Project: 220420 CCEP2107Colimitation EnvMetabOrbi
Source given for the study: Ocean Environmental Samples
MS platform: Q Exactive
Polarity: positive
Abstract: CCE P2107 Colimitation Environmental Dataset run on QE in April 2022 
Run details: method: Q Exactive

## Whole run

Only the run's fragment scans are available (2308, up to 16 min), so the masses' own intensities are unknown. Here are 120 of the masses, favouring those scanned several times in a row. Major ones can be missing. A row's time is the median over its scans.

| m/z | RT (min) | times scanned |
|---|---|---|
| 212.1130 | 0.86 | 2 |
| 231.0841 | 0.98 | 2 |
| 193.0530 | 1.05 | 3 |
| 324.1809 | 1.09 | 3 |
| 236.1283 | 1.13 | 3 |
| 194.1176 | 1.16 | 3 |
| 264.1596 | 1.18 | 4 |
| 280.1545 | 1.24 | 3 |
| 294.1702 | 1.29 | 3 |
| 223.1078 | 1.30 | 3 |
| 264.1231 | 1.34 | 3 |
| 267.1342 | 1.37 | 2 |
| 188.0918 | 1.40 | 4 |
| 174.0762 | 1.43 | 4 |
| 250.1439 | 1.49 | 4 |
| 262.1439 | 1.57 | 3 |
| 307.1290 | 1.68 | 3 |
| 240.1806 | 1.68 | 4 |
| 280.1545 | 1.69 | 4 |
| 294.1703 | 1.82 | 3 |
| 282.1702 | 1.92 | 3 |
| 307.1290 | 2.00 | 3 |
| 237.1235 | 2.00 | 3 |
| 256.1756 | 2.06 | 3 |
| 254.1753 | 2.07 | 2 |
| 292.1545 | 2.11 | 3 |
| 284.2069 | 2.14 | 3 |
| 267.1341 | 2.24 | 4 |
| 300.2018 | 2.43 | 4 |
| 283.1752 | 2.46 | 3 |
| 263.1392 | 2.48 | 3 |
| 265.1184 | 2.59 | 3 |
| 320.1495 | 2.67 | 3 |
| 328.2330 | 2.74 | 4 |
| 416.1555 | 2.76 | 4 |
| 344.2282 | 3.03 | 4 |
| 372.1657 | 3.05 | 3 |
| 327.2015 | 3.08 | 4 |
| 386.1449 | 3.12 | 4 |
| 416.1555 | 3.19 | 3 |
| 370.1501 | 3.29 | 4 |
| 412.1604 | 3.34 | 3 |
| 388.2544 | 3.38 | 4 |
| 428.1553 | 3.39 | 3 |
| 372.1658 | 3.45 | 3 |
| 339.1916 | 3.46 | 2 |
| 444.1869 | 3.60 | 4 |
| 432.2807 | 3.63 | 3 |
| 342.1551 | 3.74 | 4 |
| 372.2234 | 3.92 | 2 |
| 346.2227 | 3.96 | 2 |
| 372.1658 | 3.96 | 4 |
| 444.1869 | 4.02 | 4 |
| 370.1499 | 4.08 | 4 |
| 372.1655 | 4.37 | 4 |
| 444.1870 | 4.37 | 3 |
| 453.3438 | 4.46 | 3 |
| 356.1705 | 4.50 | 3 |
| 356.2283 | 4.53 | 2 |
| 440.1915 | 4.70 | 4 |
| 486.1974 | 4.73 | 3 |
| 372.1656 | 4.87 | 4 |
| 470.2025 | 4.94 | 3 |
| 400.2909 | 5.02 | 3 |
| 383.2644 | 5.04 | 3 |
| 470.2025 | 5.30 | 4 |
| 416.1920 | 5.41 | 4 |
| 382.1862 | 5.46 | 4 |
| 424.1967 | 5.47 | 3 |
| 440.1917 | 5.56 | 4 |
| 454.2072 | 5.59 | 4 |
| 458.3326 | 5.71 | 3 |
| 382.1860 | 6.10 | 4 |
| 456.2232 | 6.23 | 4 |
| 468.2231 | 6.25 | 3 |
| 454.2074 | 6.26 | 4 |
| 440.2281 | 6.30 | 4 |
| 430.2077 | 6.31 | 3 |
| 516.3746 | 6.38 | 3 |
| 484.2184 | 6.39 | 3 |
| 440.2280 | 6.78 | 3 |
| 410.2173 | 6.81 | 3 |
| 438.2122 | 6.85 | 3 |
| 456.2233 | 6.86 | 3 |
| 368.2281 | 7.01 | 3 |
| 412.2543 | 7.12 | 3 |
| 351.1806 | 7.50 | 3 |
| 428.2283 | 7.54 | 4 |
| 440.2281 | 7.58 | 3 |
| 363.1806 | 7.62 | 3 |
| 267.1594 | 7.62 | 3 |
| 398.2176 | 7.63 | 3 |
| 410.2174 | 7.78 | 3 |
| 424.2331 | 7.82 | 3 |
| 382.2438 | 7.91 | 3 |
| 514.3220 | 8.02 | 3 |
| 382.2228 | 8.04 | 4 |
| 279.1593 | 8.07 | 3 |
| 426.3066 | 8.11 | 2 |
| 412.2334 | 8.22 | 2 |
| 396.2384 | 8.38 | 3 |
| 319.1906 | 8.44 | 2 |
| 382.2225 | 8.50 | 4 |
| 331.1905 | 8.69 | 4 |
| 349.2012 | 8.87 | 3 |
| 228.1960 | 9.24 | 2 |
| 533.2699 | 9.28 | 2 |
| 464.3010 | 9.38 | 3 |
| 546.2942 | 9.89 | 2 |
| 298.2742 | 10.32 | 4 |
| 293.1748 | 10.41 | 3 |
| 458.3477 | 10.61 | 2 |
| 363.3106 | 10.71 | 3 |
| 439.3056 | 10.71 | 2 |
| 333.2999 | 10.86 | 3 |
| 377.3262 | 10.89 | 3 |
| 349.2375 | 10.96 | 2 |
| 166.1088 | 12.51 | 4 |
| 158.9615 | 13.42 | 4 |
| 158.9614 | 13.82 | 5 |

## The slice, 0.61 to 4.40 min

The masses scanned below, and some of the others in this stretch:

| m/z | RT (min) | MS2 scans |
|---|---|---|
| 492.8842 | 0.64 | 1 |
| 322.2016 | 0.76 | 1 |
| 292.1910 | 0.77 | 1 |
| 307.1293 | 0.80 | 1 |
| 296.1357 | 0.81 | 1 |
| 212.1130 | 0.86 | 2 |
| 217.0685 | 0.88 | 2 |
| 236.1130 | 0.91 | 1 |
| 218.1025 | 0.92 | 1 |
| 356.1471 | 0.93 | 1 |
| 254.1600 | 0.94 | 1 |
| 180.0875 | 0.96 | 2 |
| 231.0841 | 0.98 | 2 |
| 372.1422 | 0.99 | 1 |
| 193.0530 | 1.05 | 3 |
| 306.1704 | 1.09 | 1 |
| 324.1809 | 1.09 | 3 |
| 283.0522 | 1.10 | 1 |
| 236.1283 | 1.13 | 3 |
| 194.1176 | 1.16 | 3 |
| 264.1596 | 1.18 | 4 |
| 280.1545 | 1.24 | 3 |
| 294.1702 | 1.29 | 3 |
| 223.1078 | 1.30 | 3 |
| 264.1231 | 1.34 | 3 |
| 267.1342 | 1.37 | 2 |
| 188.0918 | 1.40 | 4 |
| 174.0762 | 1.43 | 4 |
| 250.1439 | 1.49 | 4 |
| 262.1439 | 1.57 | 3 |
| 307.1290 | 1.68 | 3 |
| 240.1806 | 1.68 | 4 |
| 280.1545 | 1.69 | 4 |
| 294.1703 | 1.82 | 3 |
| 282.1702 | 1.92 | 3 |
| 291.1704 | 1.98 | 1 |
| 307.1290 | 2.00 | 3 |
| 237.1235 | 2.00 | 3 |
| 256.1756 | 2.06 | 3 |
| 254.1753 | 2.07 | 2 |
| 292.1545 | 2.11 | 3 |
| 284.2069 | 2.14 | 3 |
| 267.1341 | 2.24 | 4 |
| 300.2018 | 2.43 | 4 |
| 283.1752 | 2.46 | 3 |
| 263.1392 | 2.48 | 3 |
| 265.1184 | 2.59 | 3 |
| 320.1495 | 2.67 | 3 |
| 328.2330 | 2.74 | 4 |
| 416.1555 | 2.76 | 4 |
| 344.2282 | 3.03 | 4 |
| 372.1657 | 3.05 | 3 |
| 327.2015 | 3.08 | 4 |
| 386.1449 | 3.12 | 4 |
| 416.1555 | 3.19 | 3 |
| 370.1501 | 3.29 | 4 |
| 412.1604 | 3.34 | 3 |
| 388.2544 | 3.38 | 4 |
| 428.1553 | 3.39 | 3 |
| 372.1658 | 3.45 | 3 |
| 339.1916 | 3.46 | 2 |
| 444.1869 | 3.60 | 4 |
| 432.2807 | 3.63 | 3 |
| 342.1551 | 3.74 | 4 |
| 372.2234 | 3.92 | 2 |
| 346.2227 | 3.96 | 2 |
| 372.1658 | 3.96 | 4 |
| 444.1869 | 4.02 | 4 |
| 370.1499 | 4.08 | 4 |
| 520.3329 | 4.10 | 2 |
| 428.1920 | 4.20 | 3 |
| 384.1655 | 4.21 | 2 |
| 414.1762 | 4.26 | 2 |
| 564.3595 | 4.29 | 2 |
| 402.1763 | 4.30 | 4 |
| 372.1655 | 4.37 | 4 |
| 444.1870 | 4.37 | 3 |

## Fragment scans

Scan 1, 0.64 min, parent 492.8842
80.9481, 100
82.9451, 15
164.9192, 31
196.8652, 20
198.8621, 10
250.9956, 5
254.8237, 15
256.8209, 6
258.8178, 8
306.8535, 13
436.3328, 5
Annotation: Reads as inorganic or metal-containing ion.

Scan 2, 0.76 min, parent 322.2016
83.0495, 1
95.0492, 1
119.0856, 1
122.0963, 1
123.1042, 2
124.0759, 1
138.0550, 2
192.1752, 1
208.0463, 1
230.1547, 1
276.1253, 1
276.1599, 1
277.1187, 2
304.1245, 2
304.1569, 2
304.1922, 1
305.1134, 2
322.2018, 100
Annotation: Tentative composition C18H28NO4+.
Annotated peaks: 83.0495 = C5H7O+; 95.0492 = C6H7O+; 119.0856 = C9H11+; 122.0963 = C8H12N+; 124.0759 = C7H10NO+; 138.0550 = C7H8NO2+; 192.1752 = C13H22N+; 230.1547 = C15H20NO+ (C3H8O3 lost); 276.1599 = C16H22NO3+ (C2H6O lost); 322.2018 = C18H28NO4+ precursor

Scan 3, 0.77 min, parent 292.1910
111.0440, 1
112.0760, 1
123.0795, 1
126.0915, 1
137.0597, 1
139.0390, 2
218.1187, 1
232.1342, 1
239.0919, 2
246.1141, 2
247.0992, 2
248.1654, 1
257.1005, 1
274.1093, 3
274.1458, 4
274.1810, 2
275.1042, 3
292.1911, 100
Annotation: Tentative composition C17H26NO3+.
Annotated peaks: 111.0440 = C6H7O2+; 112.0760 = C6H10NO+; 126.0915 = C7H12NO+; 137.0597 = C8H9O2+; 139.0390 = C7H7O3+; 218.1187 = C13H16NO2+ (C4H10O lost); 232.1342 = C14H18NO2+ (C3H8O lost); 248.1654 = C15H22NO2+ (C2H4O lost); 274.1810 = C17H24NO2+ (H2O lost); 292.1911 = C17H26NO3+ precursor

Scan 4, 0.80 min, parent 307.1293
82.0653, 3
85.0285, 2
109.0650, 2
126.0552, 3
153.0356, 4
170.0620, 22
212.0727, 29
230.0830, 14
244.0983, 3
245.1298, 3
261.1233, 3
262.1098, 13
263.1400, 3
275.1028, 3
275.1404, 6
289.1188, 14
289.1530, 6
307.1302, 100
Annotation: Tentative composition C15H19N2O5+.

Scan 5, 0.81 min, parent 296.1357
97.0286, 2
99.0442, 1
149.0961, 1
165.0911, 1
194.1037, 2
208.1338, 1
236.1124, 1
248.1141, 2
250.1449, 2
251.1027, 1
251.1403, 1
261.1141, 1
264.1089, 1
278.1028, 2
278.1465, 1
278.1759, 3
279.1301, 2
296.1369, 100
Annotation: Tentative composition C12H18N5O4+. This spectrum alone may not be enough to confirm it.
Annotated peaks: 97.0286 = C5H5O2+; 99.0442 = C5H7O2+; 194.1037 = C8H12N5O+; 248.1141 = C11H14N5O2+ (CH4O2 lost); 264.1089 = C11H14N5O3+ (CH4O lost); 296.1369 = C12H18N5O4+ precursor
Ranked candidates for C12H17N5O4 [M+H]+: 23% N6,N6-Dimethyladenosine, CN(C)c1ncnc2c1ncn2C1OC(CO)C(O)C1O; 77% something else

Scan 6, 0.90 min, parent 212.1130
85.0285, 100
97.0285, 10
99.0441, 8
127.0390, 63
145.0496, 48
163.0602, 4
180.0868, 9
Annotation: [M+NH4]+ of C7H14O6; a weak lead is Methyl beta-galactoside, COC1OC(CO)C(O)C(O)C1O or something close to it. Likely class: Organooxygen compounds.
Annotated peaks: 85.0285 = C4H5O2+; 97.0285 = C5H5O2+; 99.0441 = C5H7O2+; 127.0390 = C6H7O3+; 145.0496 = C6H9O4+; 163.0602 = C6H11O5+; 180.0868 = C6H14NO5+ (CH4O lost)

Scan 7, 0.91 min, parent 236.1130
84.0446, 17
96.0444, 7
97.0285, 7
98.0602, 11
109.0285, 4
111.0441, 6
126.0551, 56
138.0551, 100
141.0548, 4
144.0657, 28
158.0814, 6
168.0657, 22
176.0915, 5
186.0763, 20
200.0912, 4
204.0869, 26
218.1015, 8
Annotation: [M+H]+ of C9H17NO6; probably Methyl 2-acetamido-2-deoxy-glucopyranoside, COC1OC(CO)C(O)C(O)C1NC(C)=O or a near isomer. Likely class: Organooxygen compounds.
Annotated peaks: 84.0446 = C4H6NO+; 96.0444 = C5H6NO+; 97.0285 = C5H5O2+; 98.0602 = C5H8NO+; 109.0285 = C6H5O2+; 111.0441 = C6H7O2+; 126.0551 = C6H8NO2+; 138.0551 = C7H8NO2+; 141.0548 = C7H9O3+; 144.0657 = C6H10NO3+ (C3H8O3 lost); 158.0814 = C7H12NO3+ (C2H6O3 lost); 168.0657 = C8H10NO3+; 176.0915 = C7H14NO4+ (C2H4O2 lost); 186.0763 = C8H12NO4+; 200.0912 = C9H14NO4+ (2 H2O lost); 204.0869 = C8H14NO5+ (CH4O lost)

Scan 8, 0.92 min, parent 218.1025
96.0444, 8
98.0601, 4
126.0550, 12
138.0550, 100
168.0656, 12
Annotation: Comes out with scan 7, and together they fit one molecule, C9H17NO6, as [M+H]+ there and [M+H-H2O]+ here. From this scan alone: [M+H-H2O]+ of C9H17NO6; a weak lead is COC1C(CO)OC(O)C(NC(C)=O)C1O or something close to it. Likely class: Organooxygen compounds.
Annotated peaks: 96.0444 = C5H6NO+; 98.0601 = C5H8NO+; 126.0550 = C6H8NO2+ (C3H8O3 lost); 138.0550 = C7H8NO2+; 168.0656 = C8H10NO3+
Ranked candidates for C9H17NO6 [M+H-H2O]+: 16% COC1C(CO)OC(O)C(NC(C)=O)C1O; 16% COC1C(O)C(CO)OC(O)C1NC(C)=O; 9% COCC1OC(O)C(NC(C)=O)C(O)C1O; 7% Methyl 2-acetamido-2-deoxy-glucopyranoside, COC1OC(CO)C(O)C(O)C1NC(C)=O; 52% something else

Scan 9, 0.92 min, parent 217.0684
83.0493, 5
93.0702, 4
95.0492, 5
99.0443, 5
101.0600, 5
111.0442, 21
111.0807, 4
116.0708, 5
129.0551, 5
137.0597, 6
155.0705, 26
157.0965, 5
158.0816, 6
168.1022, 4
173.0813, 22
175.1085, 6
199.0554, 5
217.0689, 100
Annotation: Comes out with scan 6, and the two masses fit one molecule, C7H14O6, as [M+NH4]+ there and [M+Na]+ here. The ion is then C7H14NaO6+.

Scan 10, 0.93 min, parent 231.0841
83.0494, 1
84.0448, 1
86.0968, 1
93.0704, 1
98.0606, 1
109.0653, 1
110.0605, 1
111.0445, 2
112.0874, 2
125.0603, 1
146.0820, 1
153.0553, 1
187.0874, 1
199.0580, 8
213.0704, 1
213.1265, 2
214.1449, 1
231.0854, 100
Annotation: Mass differences fit CH4O to 199.0580. Small ions: 112.0874 C5H10N3+, 110.0605 C6H8NO+, 98.0606 C5H8NO+, 93.0704 C7H9+, 84.0448 C4H6NO+. Formula: undetermined. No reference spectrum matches.

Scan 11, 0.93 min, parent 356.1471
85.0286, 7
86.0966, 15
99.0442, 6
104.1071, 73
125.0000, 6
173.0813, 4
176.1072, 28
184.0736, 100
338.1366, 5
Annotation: A weak lead: LPC 5:1;O, C13H26NO8P, [M+H]+.
Annotated peaks: 85.0286 = C4H5O2+; 86.0966 = C5H12N+; 99.0442 = C5H7O2+; 104.1071 = C5H14NO+; 125.0000 = C2H6O4P+; 173.0813 = C8H13O4+; 176.1072 = C11H14NO+; 184.0736 = C5H15NO4P+; 338.1366 = C13H25NO7P+ (H2O lost)

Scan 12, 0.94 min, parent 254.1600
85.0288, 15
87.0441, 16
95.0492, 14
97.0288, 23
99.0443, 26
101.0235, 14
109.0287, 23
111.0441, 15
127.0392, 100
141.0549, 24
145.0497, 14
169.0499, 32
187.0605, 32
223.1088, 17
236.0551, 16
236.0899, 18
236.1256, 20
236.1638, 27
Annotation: Tentative composition C10H24NO6+. This spectrum alone may not be enough to confirm it.
Annotated peaks: 85.0288 = C4H5O2+; 87.0441 = C4H7O2+; 95.0492 = C6H7O+; 97.0288 = C5H5O2+; 99.0443 = C5H7O2+; 101.0235 = C4H5O3+; 109.0287 = C6H5O2+; 111.0441 = C6H7O2+; 127.0392 = C6H7O3+; 141.0549 = C7H9O3+
Ranked candidates for C10H20O6 [M+NH4]+: 16% O=CCOCCOCCOCCOCCO; 6% OCCOCCOCCOCC1OCCO1 (in silico); 78% something else

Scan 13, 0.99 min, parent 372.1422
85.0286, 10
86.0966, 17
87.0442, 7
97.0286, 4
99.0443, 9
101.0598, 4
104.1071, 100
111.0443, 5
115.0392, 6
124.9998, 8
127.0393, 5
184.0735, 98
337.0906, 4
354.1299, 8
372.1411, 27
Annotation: C13H27NO9P+; most likely C13H26NO9P as [M+H]+. No structure assigned. Likely class: Glycerophospholipids.
Annotated peaks: 85.0286 = C4H5O2+; 86.0966 = C5H12N+; 87.0442 = C4H7O2+; 97.0286 = C5H5O2+; 99.0443 = C5H7O2+; 101.0598 = C5H9O2+; 104.1071 = C5H14NO+; 111.0443 = C6H7O2+; 115.0392 = C5H7O3+; 124.9998 = C2H6O4P+; 127.0393 = C6H7O3+; 184.0735 = C5H15NO4P+; 372.1411 = C13H27NO9P+ precursor

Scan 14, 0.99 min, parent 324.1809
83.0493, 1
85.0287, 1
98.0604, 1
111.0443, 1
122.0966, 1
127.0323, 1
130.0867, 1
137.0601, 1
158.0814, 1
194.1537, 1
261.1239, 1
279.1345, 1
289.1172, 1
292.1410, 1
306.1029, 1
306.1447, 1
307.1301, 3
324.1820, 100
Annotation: Tentative composition C17H26NO5+.
Annotated peaks: 83.0493 = C5H7O+; 85.0287 = C4H5O2+; 98.0604 = C5H8NO+; 111.0443 = C6H7O2+; 122.0966 = C8H12N+; 130.0867 = C6H12NO2+; 137.0601 = C8H9O2+; 158.0814 = C7H12NO3+; 194.1537 = C12H20NO+; 324.1820 = C17H26NO5+ precursor
Ranked candidates for C17H25NO5 [M+H]+: 13% Alloxydim, C=CCON=C(CCC)C1=C(O)C(C(=O)OC)C(C)(C)CC1=O; 87% something else

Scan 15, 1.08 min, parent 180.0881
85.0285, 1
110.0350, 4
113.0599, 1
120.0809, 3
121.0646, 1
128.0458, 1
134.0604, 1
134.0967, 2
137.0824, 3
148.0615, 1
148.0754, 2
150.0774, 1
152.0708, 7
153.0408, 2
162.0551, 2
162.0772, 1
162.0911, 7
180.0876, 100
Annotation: C7H10N5O+; most likely C7H9N5O as [M+H]+. No structure assigned.

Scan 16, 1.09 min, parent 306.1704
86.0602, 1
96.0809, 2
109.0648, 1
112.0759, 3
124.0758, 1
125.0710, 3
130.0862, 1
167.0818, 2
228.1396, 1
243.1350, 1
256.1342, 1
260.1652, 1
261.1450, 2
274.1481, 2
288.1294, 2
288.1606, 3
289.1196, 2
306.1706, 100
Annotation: Tentative composition C17H24NO4+.
Annotated peaks: 86.0602 = C4H8NO+; 96.0809 = C6H10N+; 109.0648 = C7H9O+; 112.0759 = C6H10NO+; 124.0758 = C7H10NO+; 130.0862 = C6H12NO2+; 256.1342 = C16H18NO2+; 260.1652 = C16H22NO2+ (CH2O2 lost); 288.1606 = C17H22NO3+ (H2O lost); 306.1706 = C17H24NO4+ precursor

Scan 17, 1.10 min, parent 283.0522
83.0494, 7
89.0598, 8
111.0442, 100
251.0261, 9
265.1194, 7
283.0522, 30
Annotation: Candidate ion formulas, none certain: C17H12ClO2+, score 0.87. If C17H12ClO2+: assigned product ions: 251.0261 C16H8ClO+, 111.0442 C6H7O2+, 83.0494 C5H7O+. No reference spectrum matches.

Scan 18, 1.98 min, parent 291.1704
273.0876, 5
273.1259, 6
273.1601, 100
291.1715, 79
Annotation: [M+H]+ of C16H22N2O3; a weak lead is Procaterol, CCC(NC(C)C)C(O)c1ccc(O)c2nc(O)ccc12 or something close to it.
Annotated peaks: 273.1601 = C16H21N2O2+ (H2O lost); 291.1715 = C16H23N2O3+ precursor
Ranked candidates for C16H22N2O3 [M+H]+: 39% Procaterol, CCC(NC(C)C)C(O)c1ccc(O)c2nc(O)ccc12; 3% CC1CC23NC4CCN2C(=O)CCC32C(CC(=O)C42)C1O (in silico); 58% something else

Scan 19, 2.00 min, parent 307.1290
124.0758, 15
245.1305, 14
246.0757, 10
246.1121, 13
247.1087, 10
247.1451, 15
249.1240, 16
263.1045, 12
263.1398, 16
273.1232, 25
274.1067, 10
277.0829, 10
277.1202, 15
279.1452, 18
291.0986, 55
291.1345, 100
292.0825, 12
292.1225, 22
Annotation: Tentative composition C15H19N2O5+.

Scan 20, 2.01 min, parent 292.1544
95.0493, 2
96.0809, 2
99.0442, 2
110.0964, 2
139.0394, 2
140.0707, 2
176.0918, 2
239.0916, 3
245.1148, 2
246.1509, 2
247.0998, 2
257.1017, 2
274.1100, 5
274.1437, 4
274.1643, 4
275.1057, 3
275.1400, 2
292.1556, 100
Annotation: Tentative composition C16H22NO4+.
Annotated peaks: 95.0493 = C6H7O+; 96.0809 = C6H10N+; 99.0442 = C5H7O2+; 110.0964 = C7H12N+; 139.0394 = C7H7O3+; 140.0707 = C7H10NO2+; 176.0918 = C7H14NO4+; 274.1437 = C16H20NO3+ (H2O lost); 292.1556 = C16H22NO4+ precursor

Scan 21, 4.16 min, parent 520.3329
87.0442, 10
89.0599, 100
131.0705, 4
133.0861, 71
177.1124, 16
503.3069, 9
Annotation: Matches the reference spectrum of undecaethylene glycol. Formula C22H46O12, ion [M+NH4]+, structure OCCOCCOCCOCCOCCOCCOCCOCCOCCOCCOCCO. Isomers are not excluded. Compound class: Organooxygen compounds.
Annotated peaks: 87.0442 = C4H7O2+; 89.0599 = C4H9O2+; 131.0705 = C6H11O3+; 133.0861 = C6H13O3+; 177.1124 = C8H17O4+; 503.3069 = C22H47O12+ (NH3 lost)

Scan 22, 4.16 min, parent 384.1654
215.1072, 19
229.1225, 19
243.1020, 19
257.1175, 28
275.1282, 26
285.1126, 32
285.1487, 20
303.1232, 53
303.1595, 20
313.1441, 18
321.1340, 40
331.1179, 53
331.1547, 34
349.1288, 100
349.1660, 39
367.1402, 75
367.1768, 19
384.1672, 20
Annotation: Ion formula C18H26NO8+; adduct and structure open.
Annotated peaks: 215.1072 = C14H15O2+; 229.1225 = C15H17O2+; 243.1020 = C15H15O3+; 257.1175 = C16H17O3+; 275.1282 = C16H19O4+; 285.1126 = C17H17O4+; 303.1232 = C17H19O5+; 321.1340 = C17H21O6+ (CH5NO2 lost); 331.1179 = C18H19O6+ (2 H2O + NH3 lost); 349.1288 = C18H21O7+ (H2O + NH3 lost); 367.1402 = C18H23O8+ (NH3 lost); 384.1672 = C18H26NO8+ precursor

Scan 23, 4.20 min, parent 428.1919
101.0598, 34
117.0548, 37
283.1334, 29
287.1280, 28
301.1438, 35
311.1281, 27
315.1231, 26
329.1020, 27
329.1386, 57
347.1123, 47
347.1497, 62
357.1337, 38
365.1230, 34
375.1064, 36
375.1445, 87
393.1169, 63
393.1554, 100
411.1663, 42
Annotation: C20H30NO9+; most likely C20H26O9 as [M+NH4]+. No structure assigned.
Annotated peaks: 101.0598 = C5H9O2+; 117.0548 = C5H9O3+; 283.1334 = C18H19O3+; 287.1280 = C17H19O4+; 301.1438 = C18H21O4+; 311.1281 = C19H19O4+; 315.1231 = C18H19O5+; 329.1020 = C18H17O6+; 329.1386 = C19H21O5+; 347.1123 = C18H19O7+; 347.1497 = C19H23O6+; 357.1337 = C20H21O6+; 365.1230 = C18H21O8+; 375.1445 = C20H23O7+ (2 H2O + NH3 lost); 393.1554 = C20H25O8+ (H2O + NH3 lost); 411.1663 = C20H27O9+ (NH3 lost)

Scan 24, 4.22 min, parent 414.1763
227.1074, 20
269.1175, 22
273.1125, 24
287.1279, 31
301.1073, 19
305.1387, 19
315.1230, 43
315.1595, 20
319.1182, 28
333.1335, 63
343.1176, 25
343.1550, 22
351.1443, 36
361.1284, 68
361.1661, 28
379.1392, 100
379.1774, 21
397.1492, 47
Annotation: C19H28NO9+; most likely C19H24O9 as [M+NH4]+. No structure assigned.
Annotated peaks: 227.1074 = C15H15O2+; 269.1175 = C17H17O3+; 273.1125 = C16H17O4+; 287.1279 = C17H19O4+; 301.1073 = C17H17O5+; 305.1387 = C17H21O5+; 315.1230 = C18H19O5+; 319.1182 = C17H19O6+; 333.1335 = C18H21O6+; 343.1176 = C19H19O6+; 351.1443 = C18H23O7+ (CH5NO2 lost); 361.1284 = C19H21O7+ (2 H2O + NH3 lost); 379.1392 = C19H23O8+ (H2O + NH3 lost); 397.1492 = C19H25O9+ (NH3 lost)

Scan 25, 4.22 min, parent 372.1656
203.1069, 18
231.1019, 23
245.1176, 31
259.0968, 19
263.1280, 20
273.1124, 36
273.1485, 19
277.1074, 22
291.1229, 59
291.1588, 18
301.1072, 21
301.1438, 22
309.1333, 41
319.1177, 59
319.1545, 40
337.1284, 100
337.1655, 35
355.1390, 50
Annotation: C17H26NO8+; most likely C17H22O8 as [M+NH4]+. No structure assigned.
Annotated peaks: 203.1069 = C13H15O2+; 231.1019 = C14H15O3+; 245.1176 = C15H17O3+; 259.0968 = C15H15O4+; 263.1280 = C15H19O4+; 273.1124 = C16H17O4+; 277.1074 = C15H17O5+; 291.1229 = C16H19O5+; 301.1072 = C17H17O5+; 309.1333 = C16H21O6+ (CH5NO2 lost); 319.1177 = C17H19O6+ (2 H2O + NH3 lost); 337.1284 = C17H21O7+ (H2O + NH3 lost); 355.1390 = C17H23O8+ (NH3 lost)

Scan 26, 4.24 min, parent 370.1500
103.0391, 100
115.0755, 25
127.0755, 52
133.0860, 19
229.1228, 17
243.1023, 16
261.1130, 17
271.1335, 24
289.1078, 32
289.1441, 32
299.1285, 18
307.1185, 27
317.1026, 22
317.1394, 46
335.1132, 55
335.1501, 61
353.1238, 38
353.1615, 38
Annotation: C17H24NO8+; most likely C17H20O8 as [M+NH4]+. No structure assigned.
Annotated peaks: 103.0391 = C4H7O3+; 115.0755 = C6H11O2+; 127.0755 = C7H11O2+; 133.0860 = C6H13O3+; 229.1228 = C15H17O2+; 243.1023 = C15H15O3+; 261.1130 = C15H17O4+; 289.1078 = C16H17O5+; 307.1185 = C16H19O6+ (CH5NO2 lost); 317.1026 = C17H17O6+ (2 H2O + NH3 lost); 335.1132 = C17H19O7+ (H2O + NH3 lost); 353.1238 = C17H21O8+ (NH3 lost)

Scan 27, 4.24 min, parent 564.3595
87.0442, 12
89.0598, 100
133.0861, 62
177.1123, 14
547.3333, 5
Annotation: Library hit: dodecaethylene glycol; C24H50O13; [M+NH4]+; C(COCCO)OCCOCCOCCOCCOCCOCCOCCOCCOCCOCCO. Class: Organic oxygen compounds > Organooxygen compounds.
Annotated peaks: 87.0442 = C4H7O2+; 89.0598 = C4H9O2+; 133.0861 = C6H13O3+; 177.1123 = C8H17O4+; 547.3333 = C24H51O13+ (NH3 lost)

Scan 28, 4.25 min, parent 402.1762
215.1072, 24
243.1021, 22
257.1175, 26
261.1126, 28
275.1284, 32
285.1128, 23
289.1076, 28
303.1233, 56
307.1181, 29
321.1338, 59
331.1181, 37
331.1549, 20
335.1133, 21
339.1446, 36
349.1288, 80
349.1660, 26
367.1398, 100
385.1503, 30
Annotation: C18H28NO9+; most likely C18H24O9 as [M+NH4]+. No structure assigned.
Annotated peaks: 215.1072 = C14H15O2+; 243.1021 = C15H15O3+; 257.1175 = C16H17O3+; 261.1126 = C15H17O4+; 275.1284 = C16H19O4+; 285.1128 = C17H17O4+; 289.1076 = C16H17O5+; 303.1233 = C17H19O5+; 307.1181 = C16H19O6+; 321.1338 = C17H21O6+; 331.1181 = C18H19O6+; 335.1133 = C17H19O7+; 339.1446 = C17H23O7+ (CH5NO2 lost); 349.1288 = C18H21O7+ (2 H2O + NH3 lost); 367.1398 = C18H23O8+ (H2O + NH3 lost); 385.1503 = C18H25O9+ (NH3 lost)

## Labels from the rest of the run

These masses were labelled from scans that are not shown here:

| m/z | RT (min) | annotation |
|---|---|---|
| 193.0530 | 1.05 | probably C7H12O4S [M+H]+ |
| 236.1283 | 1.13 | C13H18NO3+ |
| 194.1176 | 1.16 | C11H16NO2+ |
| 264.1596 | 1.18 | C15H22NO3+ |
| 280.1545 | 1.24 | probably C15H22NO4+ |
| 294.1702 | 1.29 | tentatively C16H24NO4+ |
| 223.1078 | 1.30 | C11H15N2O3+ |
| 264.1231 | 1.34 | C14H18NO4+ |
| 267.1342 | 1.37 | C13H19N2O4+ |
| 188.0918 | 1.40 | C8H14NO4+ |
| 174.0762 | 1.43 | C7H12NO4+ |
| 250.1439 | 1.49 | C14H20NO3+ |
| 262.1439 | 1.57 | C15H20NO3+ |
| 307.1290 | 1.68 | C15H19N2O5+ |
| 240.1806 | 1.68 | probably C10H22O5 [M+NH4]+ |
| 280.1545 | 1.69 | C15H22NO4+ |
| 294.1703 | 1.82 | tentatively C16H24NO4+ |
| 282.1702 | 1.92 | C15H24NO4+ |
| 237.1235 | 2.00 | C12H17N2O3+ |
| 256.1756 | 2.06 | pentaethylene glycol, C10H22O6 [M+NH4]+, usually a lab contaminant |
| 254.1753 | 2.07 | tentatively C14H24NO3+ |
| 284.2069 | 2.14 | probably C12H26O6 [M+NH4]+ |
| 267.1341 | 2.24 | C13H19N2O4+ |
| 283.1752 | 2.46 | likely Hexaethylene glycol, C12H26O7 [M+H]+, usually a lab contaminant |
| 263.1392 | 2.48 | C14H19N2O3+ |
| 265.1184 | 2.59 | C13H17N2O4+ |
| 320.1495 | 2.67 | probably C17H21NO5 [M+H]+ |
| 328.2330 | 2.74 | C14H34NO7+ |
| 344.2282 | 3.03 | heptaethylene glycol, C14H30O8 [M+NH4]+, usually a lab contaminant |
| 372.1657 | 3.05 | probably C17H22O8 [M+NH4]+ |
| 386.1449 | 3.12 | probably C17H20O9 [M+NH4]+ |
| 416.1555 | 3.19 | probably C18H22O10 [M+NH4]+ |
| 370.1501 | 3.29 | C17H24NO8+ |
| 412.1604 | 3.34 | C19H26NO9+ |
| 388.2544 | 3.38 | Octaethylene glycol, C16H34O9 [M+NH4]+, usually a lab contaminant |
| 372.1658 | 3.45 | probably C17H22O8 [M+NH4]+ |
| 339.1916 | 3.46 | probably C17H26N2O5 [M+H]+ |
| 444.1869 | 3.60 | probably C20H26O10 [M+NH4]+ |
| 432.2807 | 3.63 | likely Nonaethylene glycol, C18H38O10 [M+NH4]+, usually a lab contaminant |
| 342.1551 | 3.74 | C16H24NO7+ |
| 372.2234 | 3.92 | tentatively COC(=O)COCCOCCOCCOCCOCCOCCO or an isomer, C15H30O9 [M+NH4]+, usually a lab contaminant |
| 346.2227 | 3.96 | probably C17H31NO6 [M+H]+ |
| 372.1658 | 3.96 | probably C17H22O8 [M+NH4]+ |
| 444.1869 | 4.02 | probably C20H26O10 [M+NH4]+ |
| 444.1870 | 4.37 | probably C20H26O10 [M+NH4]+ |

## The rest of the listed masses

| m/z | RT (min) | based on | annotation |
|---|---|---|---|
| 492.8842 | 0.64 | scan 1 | probably an inorganic or metal-containing ion |
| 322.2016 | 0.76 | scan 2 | tentatively C18H28NO4+ |
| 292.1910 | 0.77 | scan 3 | tentatively C17H26NO3+ |
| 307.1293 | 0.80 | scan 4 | tentatively C15H19N2O5+ |
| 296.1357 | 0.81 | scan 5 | tentatively C12H18N5O4+ |
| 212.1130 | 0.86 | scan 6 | tentatively Methyl beta-galactoside or an isomer, C7H14O6 [M+NH4]+ |
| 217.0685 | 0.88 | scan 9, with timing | probably [M+Na]+ of the molecule that gives 212.1130 (tentatively Methyl beta-galactoside or an isomer) |
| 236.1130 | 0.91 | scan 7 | likely Methyl 2-acetamido-2-deoxy-glucopyranoside or an isomer, C9H17NO6 [M+H]+ |
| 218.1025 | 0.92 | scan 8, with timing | tentatively COC1C(CO)OC(O)C(NC(C)=O)C1O or an isomer, C9H17NO6 [M+H-H2O]+, though it may just be [M+H-H2O]+ of the molecule that gives 236.1130 (likely Methyl 2-acetamido-2-deoxy-glucopyranoside or an isomer) |
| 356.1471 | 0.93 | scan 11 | tentatively LPC 5:1;O, C13H26NO8P [M+H]+ |
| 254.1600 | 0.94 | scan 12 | tentatively C10H24NO6+ |
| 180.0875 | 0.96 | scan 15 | probably C7H9N5O [M+H]+ |
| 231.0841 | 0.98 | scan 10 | unassigned |
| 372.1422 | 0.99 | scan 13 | probably C13H26NO9P [M+H]+ |
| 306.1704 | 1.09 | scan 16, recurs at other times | tentatively C17H24NO4+ (perhaps background, or a peak's tail) |
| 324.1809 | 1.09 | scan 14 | tentatively C17H26NO5+ |
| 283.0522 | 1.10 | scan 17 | unassigned |
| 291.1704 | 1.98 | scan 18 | tentatively Procaterol or an isomer, C16H22N2O3 [M+H]+ |
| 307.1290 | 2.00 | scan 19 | tentatively C15H19N2O5+ |
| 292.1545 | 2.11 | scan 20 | tentatively C16H22NO4+ |
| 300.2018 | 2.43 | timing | probably [M+NH4]+ of the molecule that gives 283.1752 (likely Hexaethylene glycol), usually a lab contaminant |
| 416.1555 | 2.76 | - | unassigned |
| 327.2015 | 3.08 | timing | probably [M+H]+ of the molecule that gives 344.2282 (heptaethylene glycol), usually a lab contaminant |
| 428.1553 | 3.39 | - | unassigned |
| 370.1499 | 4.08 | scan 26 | probably C17H20O8 [M+NH4]+ |
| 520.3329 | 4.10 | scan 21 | putatively undecaethylene glycol, C22H46O12 [M+NH4]+, usually a lab contaminant |
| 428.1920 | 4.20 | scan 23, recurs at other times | probably C20H26O9 [M+NH4]+ (perhaps background, or a peak's tail) |
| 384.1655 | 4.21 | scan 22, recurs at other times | C18H26NO8+ (perhaps background, or a peak's tail) |
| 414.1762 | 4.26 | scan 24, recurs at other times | probably C19H24O9 [M+NH4]+ (perhaps background, or a peak's tail) |
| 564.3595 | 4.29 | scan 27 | putatively dodecaethylene glycol, C24H50O13 [M+NH4]+, usually a lab contaminant |
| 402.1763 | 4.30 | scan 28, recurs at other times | probably C18H24O9 [M+NH4]+ (perhaps background, or a peak's tail) |
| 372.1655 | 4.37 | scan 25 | probably C17H22O8 [M+NH4]+ |

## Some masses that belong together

- At 0.86 min, 2 masses probably come from one molecule, tentatively Methyl beta-galactoside or an isomer (C7H14O6): 212.1130 [M+NH4]+ and 217.0685 [M+Na]+.
- At 2.46 min, 2 masses probably come from one molecule, likely Hexaethylene glycol (C12H26O7), usually a lab contaminant: 283.1752 [M+H]+ and 300.2018 [M+NH4]+.
- At 3.03 min, 2 masses probably come from one molecule, heptaethylene glycol (C14H30O8), usually a lab contaminant: 344.2282 [M+NH4]+ and 327.2015 [M+H]+.